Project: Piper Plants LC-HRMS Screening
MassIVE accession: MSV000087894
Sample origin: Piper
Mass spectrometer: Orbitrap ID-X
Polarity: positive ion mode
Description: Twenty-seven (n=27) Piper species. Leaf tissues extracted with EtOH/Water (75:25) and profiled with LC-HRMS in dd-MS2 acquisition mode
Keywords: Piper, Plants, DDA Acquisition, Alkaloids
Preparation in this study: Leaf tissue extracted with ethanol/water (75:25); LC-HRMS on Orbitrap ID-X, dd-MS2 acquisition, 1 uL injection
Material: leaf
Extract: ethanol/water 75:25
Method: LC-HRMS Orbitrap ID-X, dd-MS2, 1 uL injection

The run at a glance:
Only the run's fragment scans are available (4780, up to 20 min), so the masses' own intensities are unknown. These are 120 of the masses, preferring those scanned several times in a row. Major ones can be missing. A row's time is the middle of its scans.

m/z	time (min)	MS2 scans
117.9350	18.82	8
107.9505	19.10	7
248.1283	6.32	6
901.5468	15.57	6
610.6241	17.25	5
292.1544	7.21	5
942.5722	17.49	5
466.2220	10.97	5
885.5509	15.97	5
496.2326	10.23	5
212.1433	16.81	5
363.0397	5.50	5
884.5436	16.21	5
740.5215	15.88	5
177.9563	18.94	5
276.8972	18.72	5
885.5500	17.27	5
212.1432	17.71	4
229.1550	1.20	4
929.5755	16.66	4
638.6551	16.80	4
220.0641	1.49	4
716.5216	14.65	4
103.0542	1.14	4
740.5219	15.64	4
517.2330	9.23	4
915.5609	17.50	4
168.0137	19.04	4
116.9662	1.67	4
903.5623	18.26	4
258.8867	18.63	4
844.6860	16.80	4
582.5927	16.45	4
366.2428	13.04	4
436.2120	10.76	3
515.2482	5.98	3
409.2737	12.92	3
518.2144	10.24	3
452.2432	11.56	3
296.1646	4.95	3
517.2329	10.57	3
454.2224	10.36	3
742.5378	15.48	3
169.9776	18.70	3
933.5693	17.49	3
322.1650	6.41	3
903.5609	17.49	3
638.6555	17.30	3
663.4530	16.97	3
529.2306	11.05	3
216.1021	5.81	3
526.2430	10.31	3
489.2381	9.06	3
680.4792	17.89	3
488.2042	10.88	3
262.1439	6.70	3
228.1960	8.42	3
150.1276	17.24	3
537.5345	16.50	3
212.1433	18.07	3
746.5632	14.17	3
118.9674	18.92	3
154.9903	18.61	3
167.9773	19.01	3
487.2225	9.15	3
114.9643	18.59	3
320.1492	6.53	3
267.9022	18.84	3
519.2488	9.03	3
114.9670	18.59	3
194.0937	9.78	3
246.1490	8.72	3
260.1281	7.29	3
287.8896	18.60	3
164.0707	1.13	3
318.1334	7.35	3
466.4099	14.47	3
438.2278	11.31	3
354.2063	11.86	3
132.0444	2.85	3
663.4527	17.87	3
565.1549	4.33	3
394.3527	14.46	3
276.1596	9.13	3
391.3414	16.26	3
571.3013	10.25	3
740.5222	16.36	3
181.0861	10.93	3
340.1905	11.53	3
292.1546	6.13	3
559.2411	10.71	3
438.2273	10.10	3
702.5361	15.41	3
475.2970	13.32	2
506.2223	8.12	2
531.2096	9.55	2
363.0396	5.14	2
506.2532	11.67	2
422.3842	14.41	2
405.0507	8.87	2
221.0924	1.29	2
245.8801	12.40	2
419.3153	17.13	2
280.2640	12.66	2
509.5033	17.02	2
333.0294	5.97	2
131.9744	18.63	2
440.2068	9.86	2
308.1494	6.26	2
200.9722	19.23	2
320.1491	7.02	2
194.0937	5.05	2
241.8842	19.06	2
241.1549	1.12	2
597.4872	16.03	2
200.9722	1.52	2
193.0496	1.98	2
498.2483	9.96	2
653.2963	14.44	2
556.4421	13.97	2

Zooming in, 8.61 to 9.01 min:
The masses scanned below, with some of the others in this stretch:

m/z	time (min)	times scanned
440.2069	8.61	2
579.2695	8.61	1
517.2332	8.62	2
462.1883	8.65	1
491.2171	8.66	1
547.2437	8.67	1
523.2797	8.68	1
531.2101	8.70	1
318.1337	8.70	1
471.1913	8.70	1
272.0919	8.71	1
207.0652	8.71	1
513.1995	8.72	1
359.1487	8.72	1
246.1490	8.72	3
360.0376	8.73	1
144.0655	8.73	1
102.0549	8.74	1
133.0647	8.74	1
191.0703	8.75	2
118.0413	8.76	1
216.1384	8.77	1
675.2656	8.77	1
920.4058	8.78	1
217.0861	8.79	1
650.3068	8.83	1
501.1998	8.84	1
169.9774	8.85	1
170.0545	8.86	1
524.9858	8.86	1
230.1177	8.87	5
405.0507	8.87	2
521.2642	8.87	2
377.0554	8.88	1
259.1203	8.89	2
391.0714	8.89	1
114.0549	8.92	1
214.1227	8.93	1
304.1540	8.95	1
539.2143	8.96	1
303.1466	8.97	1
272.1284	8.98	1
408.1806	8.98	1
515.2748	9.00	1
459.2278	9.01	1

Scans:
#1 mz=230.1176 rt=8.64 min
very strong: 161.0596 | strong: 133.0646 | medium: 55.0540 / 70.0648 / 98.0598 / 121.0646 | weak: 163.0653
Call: Ion formula C14H16NO2+; adduct and structure open. (p = 1.00).
Assigned peaks:
- 161.0596 C10H9O2+ (C4H7N lost)
- 133.0646 C9H9O+ (C5H7NO lost)
- 121.0646 C8H9O+ (C6H7NO lost)
- 98.0598 C5H8NO+ (C9H8O lost)
- 70.0648 C4H8N+ (C10H8O2 lost)
- 55.0540 C4H7+ (C10H9NO2 lost)

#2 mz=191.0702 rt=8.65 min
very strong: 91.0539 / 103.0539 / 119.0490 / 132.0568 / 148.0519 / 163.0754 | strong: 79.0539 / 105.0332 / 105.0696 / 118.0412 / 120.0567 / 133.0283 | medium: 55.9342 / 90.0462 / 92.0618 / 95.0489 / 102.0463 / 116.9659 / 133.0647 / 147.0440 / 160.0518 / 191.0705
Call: Ion formula C11H11O3+; adduct and structure open. (p = 1.00). Likely class: Cinnamic acids and derivatives. May be an in-source fragment.
Assigned peaks:
- 191.0705 C11H11O3+ (precursor)
- 163.0754 C10H11O2+ (CO lost)
- 160.0518 C10H8O2+•
- 148.0519 C9H8O2+•
- 147.0440 C9H7O2+ (C2H4O lost)
- 133.0647 C9H9O+ (C2H2O2 lost)
- 133.0283 C8H5O2+ (C3H6O lost)
- 132.0568 C9H8O+•
- 120.0567 C8H8O+•
- 119.0490 C8H7O+ (C3H4O2 lost)
- 118.0412 C8H6O+•
- 105.0696 C8H9+ (C3H2O3 lost)
- 105.0332 C7H5O+ (C4H6O2 lost)
- 103.0539 C8H7+ (C3H4O3 lost)
- 102.0463 C8H6+•
- 95.0489 C6H7O+ (C5H4O2 lost)
- 92.0618 C7H8+•
- 91.0539 C7H7+ (C4H4O3 lost)
- 90.0462 C7H6+•
- 79.0539 C6H7+ (C5H4O3 lost)

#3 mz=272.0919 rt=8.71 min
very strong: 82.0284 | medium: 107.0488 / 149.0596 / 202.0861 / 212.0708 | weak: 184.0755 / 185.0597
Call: Ion formula C15H14NO4+; adduct and structure open. (p = 0.96).
Assigned peaks:
- 212.0708 C13H10NO2+ (C2H4O2 lost)
- 202.0861 C12H12NO2+ (C3H2O2 lost)
- 185.0597 C12H9O2+ (C3H5NO2 lost)
- 184.0755 C12H10NO+ (C3H4O3 lost)
- 149.0596 C9H9O2+ (C6H5NO2 lost)
- 107.0488 C7H7O+ (C8H7NO3 lost)
- 82.0284 C4H4NO+ (C11H10O3 lost)

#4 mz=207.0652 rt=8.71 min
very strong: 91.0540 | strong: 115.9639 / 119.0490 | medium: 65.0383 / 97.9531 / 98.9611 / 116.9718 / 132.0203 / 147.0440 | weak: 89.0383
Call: Ion formula C11H11O4+; adduct and structure open. (p = 1.00).
Assigned peaks:
- 147.0440 C9H7O2+ (C2H4O2 lost)
- 119.0490 C8H7O+ (C3H4O3 lost)
- 91.0540 C7H7+ (C4H4O4 lost)
- 89.0383 C7H5+ (C4H6O4 lost)
- 65.0383 C5H5+ (C6H6O4 lost)

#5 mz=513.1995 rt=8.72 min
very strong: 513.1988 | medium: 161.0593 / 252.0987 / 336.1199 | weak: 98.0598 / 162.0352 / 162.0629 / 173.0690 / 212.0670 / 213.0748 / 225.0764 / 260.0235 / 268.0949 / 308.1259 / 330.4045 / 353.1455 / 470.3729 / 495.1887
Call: Ion formula probably C28H30N2NaO6+. This ion alone may not settle the call. (p = 0.77).
Assigned peaks:
- 513.1988 C28H30N2NaO6+ (precursor)
- 495.1887 C28H28N2NaO5+ (H2O lost)
- 353.1455 C18H22N2NaO4+ (C10H8O2 lost)
- 336.1199 C18H19NNaO4+ (C10H11NO2 lost)
- 308.1259 C17H19NNaO3+
- 252.0987 C14H15NNaO2+
- 225.0764 C12H12NNaO2+•
- 213.0748 C10H13O5+
- 212.0670 C11H11NNaO2+
- 173.0690 C8H10N2NaO+
- 161.0593 C10H9O2+
- 98.0598 C5H8NO+

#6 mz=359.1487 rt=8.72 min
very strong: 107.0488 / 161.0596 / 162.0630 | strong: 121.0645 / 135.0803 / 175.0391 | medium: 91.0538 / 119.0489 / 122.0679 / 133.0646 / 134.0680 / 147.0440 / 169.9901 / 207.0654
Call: Tentatively COc1cc(C=CC(=O)OCCCc2ccc(O)cc2)cc(OC)c1O or a related isomer (C20H22O6, [M+H]+). (p = 0.52). Likely class: Cinnamic acids and derivatives.
Possible structures for C20H22O6 [M+H]+ (probability):
- COc1cc(C=CC(=O)OCCCc2ccc(O)cc2)cc(OC)c1O: 39%
- other: 61%
Assigned peaks:
- 207.0654 C11H11O4+ (C9H12O2 lost)
- 175.0391 C10H7O3+ (C10H16O3 lost)
- 161.0596 C10H9O2+ (C10H14O4 lost)
- 147.0440 C9H7O2+
- 135.0803 C9H11O+
- 133.0646 C9H9O+
- 121.0645 C8H9O+
- 119.0489 C8H7O+
- 107.0488 C7H7O+
- 91.0538 C7H7+

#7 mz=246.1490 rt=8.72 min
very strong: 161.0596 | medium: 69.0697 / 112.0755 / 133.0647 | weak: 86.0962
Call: Tentatively 3-(4-methoxyphenyl)-1-piperidin-1-ylprop-2-en-1-one, COc1ccc(C=CC(=O)N2CCCCC2)cc1 (C15H19NO2, [M+H]+). (p = 0.57). Likely class: Cinnamic acids and derivatives.
Possible structures for C15H19NO2 [M+H]+ (probability):
- 3-(4-methoxyphenyl)-1-piperidin-1-ylprop-2-en-1-one, COc1ccc(C=CC(=O)N2CCCCC2)cc1: 57%
- other: 43%
Assigned peaks:
- 161.0596 C10H9O2+ (C5H11N lost)
- 133.0647 C9H9O+ (C6H11NO lost)
- 112.0755 C6H10NO+ (C9H10O lost)
- 86.0962 C5H12N+ (C10H8O2 lost)
- 69.0697 C5H9+ (C10H11NO2 lost)

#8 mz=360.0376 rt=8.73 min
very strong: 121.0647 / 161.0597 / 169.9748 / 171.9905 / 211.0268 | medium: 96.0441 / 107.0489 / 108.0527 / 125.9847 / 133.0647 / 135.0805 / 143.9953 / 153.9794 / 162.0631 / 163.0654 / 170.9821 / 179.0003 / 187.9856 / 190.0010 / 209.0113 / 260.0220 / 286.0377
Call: By mass alone: 135.0805 C9H11O+, 121.0647 C8H9O+, 107.0489 C7H7O+, 96.0441 C5H6NO+. Candidate ion formulas, none certain: C16H11ClN3O5+ 0.09.

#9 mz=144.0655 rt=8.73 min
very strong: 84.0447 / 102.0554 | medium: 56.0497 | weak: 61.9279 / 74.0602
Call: C6H10NO3+; most likely C6H9NO3 as [M+H]+. No structure assigned. (p = 0.86).
Assigned peaks:
- 102.0554 C4H8NO2+ (C2H2O lost)
- 84.0447 C4H6NO+ (C2H4O2 lost)
- 74.0602 C3H8NO+ (C3H2O2 lost)
- 56.0497 C3H6N+ (C3H4O3 lost)

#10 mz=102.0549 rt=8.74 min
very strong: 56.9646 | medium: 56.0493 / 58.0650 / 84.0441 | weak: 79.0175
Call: Ion formula C4H8NO2+; adduct and structure open. Some main peaks are unassigned, so the spectrum may be mixed.

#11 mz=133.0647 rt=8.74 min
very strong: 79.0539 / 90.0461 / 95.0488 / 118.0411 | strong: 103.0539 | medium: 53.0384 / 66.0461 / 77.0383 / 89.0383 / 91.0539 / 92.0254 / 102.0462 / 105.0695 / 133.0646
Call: Ion formula C9H9O+; adduct and structure open. (p = 1.00). Likely class: Phenol ethers. May be an in-source fragment.
Assigned peaks:
- 133.0646 C9H9O+ (precursor)
- 118.0411 C8H6O+•
- 105.0695 C8H9+ (CO lost)
- 103.0539 C8H7+ (CH2O lost)
- 95.0488 C6H7O+ (C3H2 lost)
- 92.0254 C6H4O+•
- 91.0539 C7H7+ (C2H2O lost)
- 90.0461 C7H6+•
- 89.0383 C7H5+ (C2H4O lost)
- 79.0539 C6H7+ (C3H2O lost)
- 77.0383 C6H5+ (C3H4O lost)
- 53.0384 C4H5+ (C5H4O lost)

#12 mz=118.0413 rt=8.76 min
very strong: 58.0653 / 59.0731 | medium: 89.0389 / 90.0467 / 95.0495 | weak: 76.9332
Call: By mass alone: 95.0495 C6H7O+, 89.0389 C7H5+, 58.0653 C3H8N+.

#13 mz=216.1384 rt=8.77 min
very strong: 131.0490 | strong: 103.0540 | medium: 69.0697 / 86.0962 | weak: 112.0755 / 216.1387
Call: Tentatively N-Cinnamoylpiperidine, O=C(C=Cc1ccccc1)N1CCCCC1 (C14H17NO, [M+H]+). (p = 0.55). Likely class: Cinnamic acids and derivatives.
Possible structures for C14H17NO [M+H]+ (probability):
- N-Cinnamoylpiperidine, O=C(C=Cc1ccccc1)N1CCCCC1: 55%
- other: 45%
Assigned peaks:
- 216.1387 C14H18NO+ (precursor)
- 131.0490 C9H7O+ (C5H11N lost)
- 112.0755 C6H10NO+ (C8H8 lost)
- 103.0540 C8H7+ (C6H11NO lost)
- 86.0962 C5H12N+ (C9H6O lost)
- 69.0697 C5H9+ (C9H9NO lost)

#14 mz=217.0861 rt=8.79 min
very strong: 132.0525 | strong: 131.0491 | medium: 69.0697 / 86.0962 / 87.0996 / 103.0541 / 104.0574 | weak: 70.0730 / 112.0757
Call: By mass alone: 103.0541 C8H7+, 86.0962 C5H12N+, 69.0697 C5H9+. Possible markers: 86.0962 (leucine or isoleucine immonium).

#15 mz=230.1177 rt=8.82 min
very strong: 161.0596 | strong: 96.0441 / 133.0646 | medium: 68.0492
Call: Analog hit: Piperlotine A | COc1ccc(C=CC(=O)N2CCCC2)cc1 | [M+H]+ | delta -2.0157 | -H2. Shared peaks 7, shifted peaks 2. So [M+H]+ of C14H15NO2. Suggests two fewer hydrogens (one more ring or double bond). Treat the relationship as a lead only.
Assigned peaks:
- 161.0596 C10H9O2+ (C4H7N lost)
- 133.0646 C9H9O+ (C5H7NO lost)
- 96.0441 C5H6NO+ (C9H10O lost)
- 68.0492 C4H6N+ (C10H10O2 lost)

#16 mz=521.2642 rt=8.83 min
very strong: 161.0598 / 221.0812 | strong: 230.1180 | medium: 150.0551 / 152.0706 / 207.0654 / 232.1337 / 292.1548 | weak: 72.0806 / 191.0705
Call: Ion formula probably C30H37N2O6+. (p = 0.53).
Assigned peaks:
- 292.1548 C16H22NO4+
- 232.1337 C14H18NO2+
- 230.1180 C14H16NO2+
- 221.0812 C12H13O4+
- 207.0654 C11H11O4+
- 191.0705 C11H11O3+
- 161.0598 C10H9O2+
- 152.0706 C8H10NO2+
- 150.0551 C8H8NO2+
- 72.0806 C4H10N+

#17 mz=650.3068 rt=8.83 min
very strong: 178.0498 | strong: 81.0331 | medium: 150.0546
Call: By mass alone: 81.0331 C5H5O+. Candidate ion formulas, none certain: C35H44N3O9+ 0.16.

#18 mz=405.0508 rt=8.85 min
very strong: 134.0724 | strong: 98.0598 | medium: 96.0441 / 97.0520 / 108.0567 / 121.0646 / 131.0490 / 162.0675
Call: Best formula C19H11F3N2O3S as [M+H]+; not identified further.
Assigned peaks:
- 134.0724 C9H10O+•
- 131.0490 C9H7O+
- 121.0646 C8H9O+
- 108.0567 C7H8O+•
- 98.0598 C5H8NO+
- 96.0441 C5H6NO+

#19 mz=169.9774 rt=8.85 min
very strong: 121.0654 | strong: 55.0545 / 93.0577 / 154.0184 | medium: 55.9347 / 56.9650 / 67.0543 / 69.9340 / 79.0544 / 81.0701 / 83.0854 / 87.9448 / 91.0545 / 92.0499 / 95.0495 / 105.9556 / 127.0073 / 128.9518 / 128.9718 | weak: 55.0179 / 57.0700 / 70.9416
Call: Not annotated.

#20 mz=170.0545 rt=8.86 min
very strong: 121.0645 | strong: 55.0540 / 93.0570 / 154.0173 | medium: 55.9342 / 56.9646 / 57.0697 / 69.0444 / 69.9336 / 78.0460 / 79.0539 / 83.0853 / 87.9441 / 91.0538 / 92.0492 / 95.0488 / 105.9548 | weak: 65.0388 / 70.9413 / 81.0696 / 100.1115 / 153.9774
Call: By mass alone: 92.0492 C6H6N+, 69.0444 C3H5N2+.

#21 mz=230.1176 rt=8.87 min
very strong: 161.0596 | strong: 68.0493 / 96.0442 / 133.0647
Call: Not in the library, but it fragments like Piperlotine A (COc1ccc(C=CC(=O)N2CCCC2)cc1) offset by -2.0157 = -H2. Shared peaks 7, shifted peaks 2. So [M+H]+ of C14H15NO2. Probably two fewer hydrogens (one more ring or double bond); the site is not known. Treat the relationship as a lead only.
Assigned peaks:
- 161.0596 C10H9O2+ (C4H7N lost)
- 133.0647 C9H9O+ (C5H7NO lost)
- 96.0442 C5H6NO+ (C9H10O lost)
- 68.0493 C4H6N+ (C10H10O2 lost)

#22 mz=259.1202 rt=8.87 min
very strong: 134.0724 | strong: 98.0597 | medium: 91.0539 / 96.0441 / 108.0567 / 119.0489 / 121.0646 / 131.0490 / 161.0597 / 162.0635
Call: By mass alone: 121.0646 C8H9O+, 98.0597 C5H8NO+, 96.0441 C5H6NO+, 91.0539 C7H7+.

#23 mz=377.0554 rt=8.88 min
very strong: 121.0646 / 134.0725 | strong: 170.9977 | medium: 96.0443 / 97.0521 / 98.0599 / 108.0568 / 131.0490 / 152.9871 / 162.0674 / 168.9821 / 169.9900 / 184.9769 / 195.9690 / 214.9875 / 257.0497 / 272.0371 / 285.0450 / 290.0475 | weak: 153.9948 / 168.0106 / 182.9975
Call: By mass alone: 121.0646 C8H9O+, 98.0599 C5H8NO+, 96.0443 C5H6NO+. Candidate ion formulas, none certain: C15H13N4O6S+ 0.41.

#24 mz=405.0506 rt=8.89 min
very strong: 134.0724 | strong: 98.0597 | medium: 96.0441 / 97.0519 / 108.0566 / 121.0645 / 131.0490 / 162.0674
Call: By mass alone: 121.0645 C8H9O+, 98.0597 C5H8NO+, 96.0441 C5H6NO+.

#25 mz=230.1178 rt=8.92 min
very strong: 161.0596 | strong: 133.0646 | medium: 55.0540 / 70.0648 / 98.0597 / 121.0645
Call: Ion formula C14H16NO2+; adduct and structure open. (p = 1.00).
Assigned peaks:
- 161.0596 C10H9O2+ (C4H7N lost)
- 133.0646 C9H9O+ (C5H7NO lost)
- 121.0645 C8H9O+ (C6H7NO lost)
- 98.0597 C5H8NO+ (C9H8O lost)
- 70.0648 C4H8N+ (C10H8O2 lost)
- 55.0540 C4H7+ (C10H9NO2 lost)

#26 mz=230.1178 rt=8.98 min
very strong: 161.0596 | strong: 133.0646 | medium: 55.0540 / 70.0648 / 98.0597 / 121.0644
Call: Ion formula C14H16NO2+; adduct and structure open. (p = 1.00).
Assigned peaks:
- 161.0596 C10H9O2+ (C4H7N lost)
- 133.0646 C9H9O+ (C5H7NO lost)
- 121.0644 C8H9O+ (C6H7NO lost)
- 98.0597 C5H8NO+ (C9H8O lost)
- 70.0648 C4H8N+ (C10H8O2 lost)
- 55.0540 C4H7+ (C10H9NO2 lost)

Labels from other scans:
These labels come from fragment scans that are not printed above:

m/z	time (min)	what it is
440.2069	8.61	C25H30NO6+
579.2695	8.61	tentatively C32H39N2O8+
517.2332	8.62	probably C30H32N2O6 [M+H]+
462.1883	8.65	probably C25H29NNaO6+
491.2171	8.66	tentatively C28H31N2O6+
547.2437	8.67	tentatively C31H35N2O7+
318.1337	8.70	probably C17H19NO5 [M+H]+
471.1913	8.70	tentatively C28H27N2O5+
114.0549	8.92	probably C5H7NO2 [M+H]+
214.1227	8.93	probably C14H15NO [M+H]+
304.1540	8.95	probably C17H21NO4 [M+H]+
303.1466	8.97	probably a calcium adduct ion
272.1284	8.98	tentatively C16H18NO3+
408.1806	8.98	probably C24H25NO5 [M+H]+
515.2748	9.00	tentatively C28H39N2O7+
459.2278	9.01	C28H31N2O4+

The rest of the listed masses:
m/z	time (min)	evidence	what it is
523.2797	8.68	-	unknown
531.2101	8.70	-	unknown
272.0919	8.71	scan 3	C15H14NO4+
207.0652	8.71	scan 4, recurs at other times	C11H11O4+ (perhaps background, or a peak's tail)
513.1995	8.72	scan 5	tentatively C28H30N2NaO6+
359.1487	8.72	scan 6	tentatively COc1cc(C=CC(=O)OCCCc2ccc(O)cc2)cc(OC)c1O or an isomer, C20H22O6 [M+H]+
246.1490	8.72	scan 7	tentatively 3-(4-methoxyphenyl)-1-piperidin-1-ylprop-2-en-1-one, C15H19NO2 [M+H]+
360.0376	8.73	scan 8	unknown
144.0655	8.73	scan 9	probably C6H9NO3 [M+H]+
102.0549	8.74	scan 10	probably C4H8NO2+ (the spectrum may be mixed)
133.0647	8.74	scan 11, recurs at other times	C9H9O+ (perhaps background, or a peak's tail)
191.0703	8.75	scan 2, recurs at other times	C11H11O3+ (perhaps background, or a peak's tail)
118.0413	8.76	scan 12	unknown
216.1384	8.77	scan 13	tentatively N-Cinnamoylpiperidine, C14H17NO [M+H]+
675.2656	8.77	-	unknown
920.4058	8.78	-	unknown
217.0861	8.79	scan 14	unknown
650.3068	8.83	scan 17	unknown
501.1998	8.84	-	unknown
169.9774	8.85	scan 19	unknown
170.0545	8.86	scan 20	unknown
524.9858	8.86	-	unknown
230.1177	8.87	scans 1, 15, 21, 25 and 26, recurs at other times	probably C14H15NO2 [M+H]+ (perhaps background, or a peak's tail)
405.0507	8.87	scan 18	probably C19H11F3N2O3S [M+H]+
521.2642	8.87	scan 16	tentatively C30H37N2O6+
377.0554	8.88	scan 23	unknown
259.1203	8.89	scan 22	unknown
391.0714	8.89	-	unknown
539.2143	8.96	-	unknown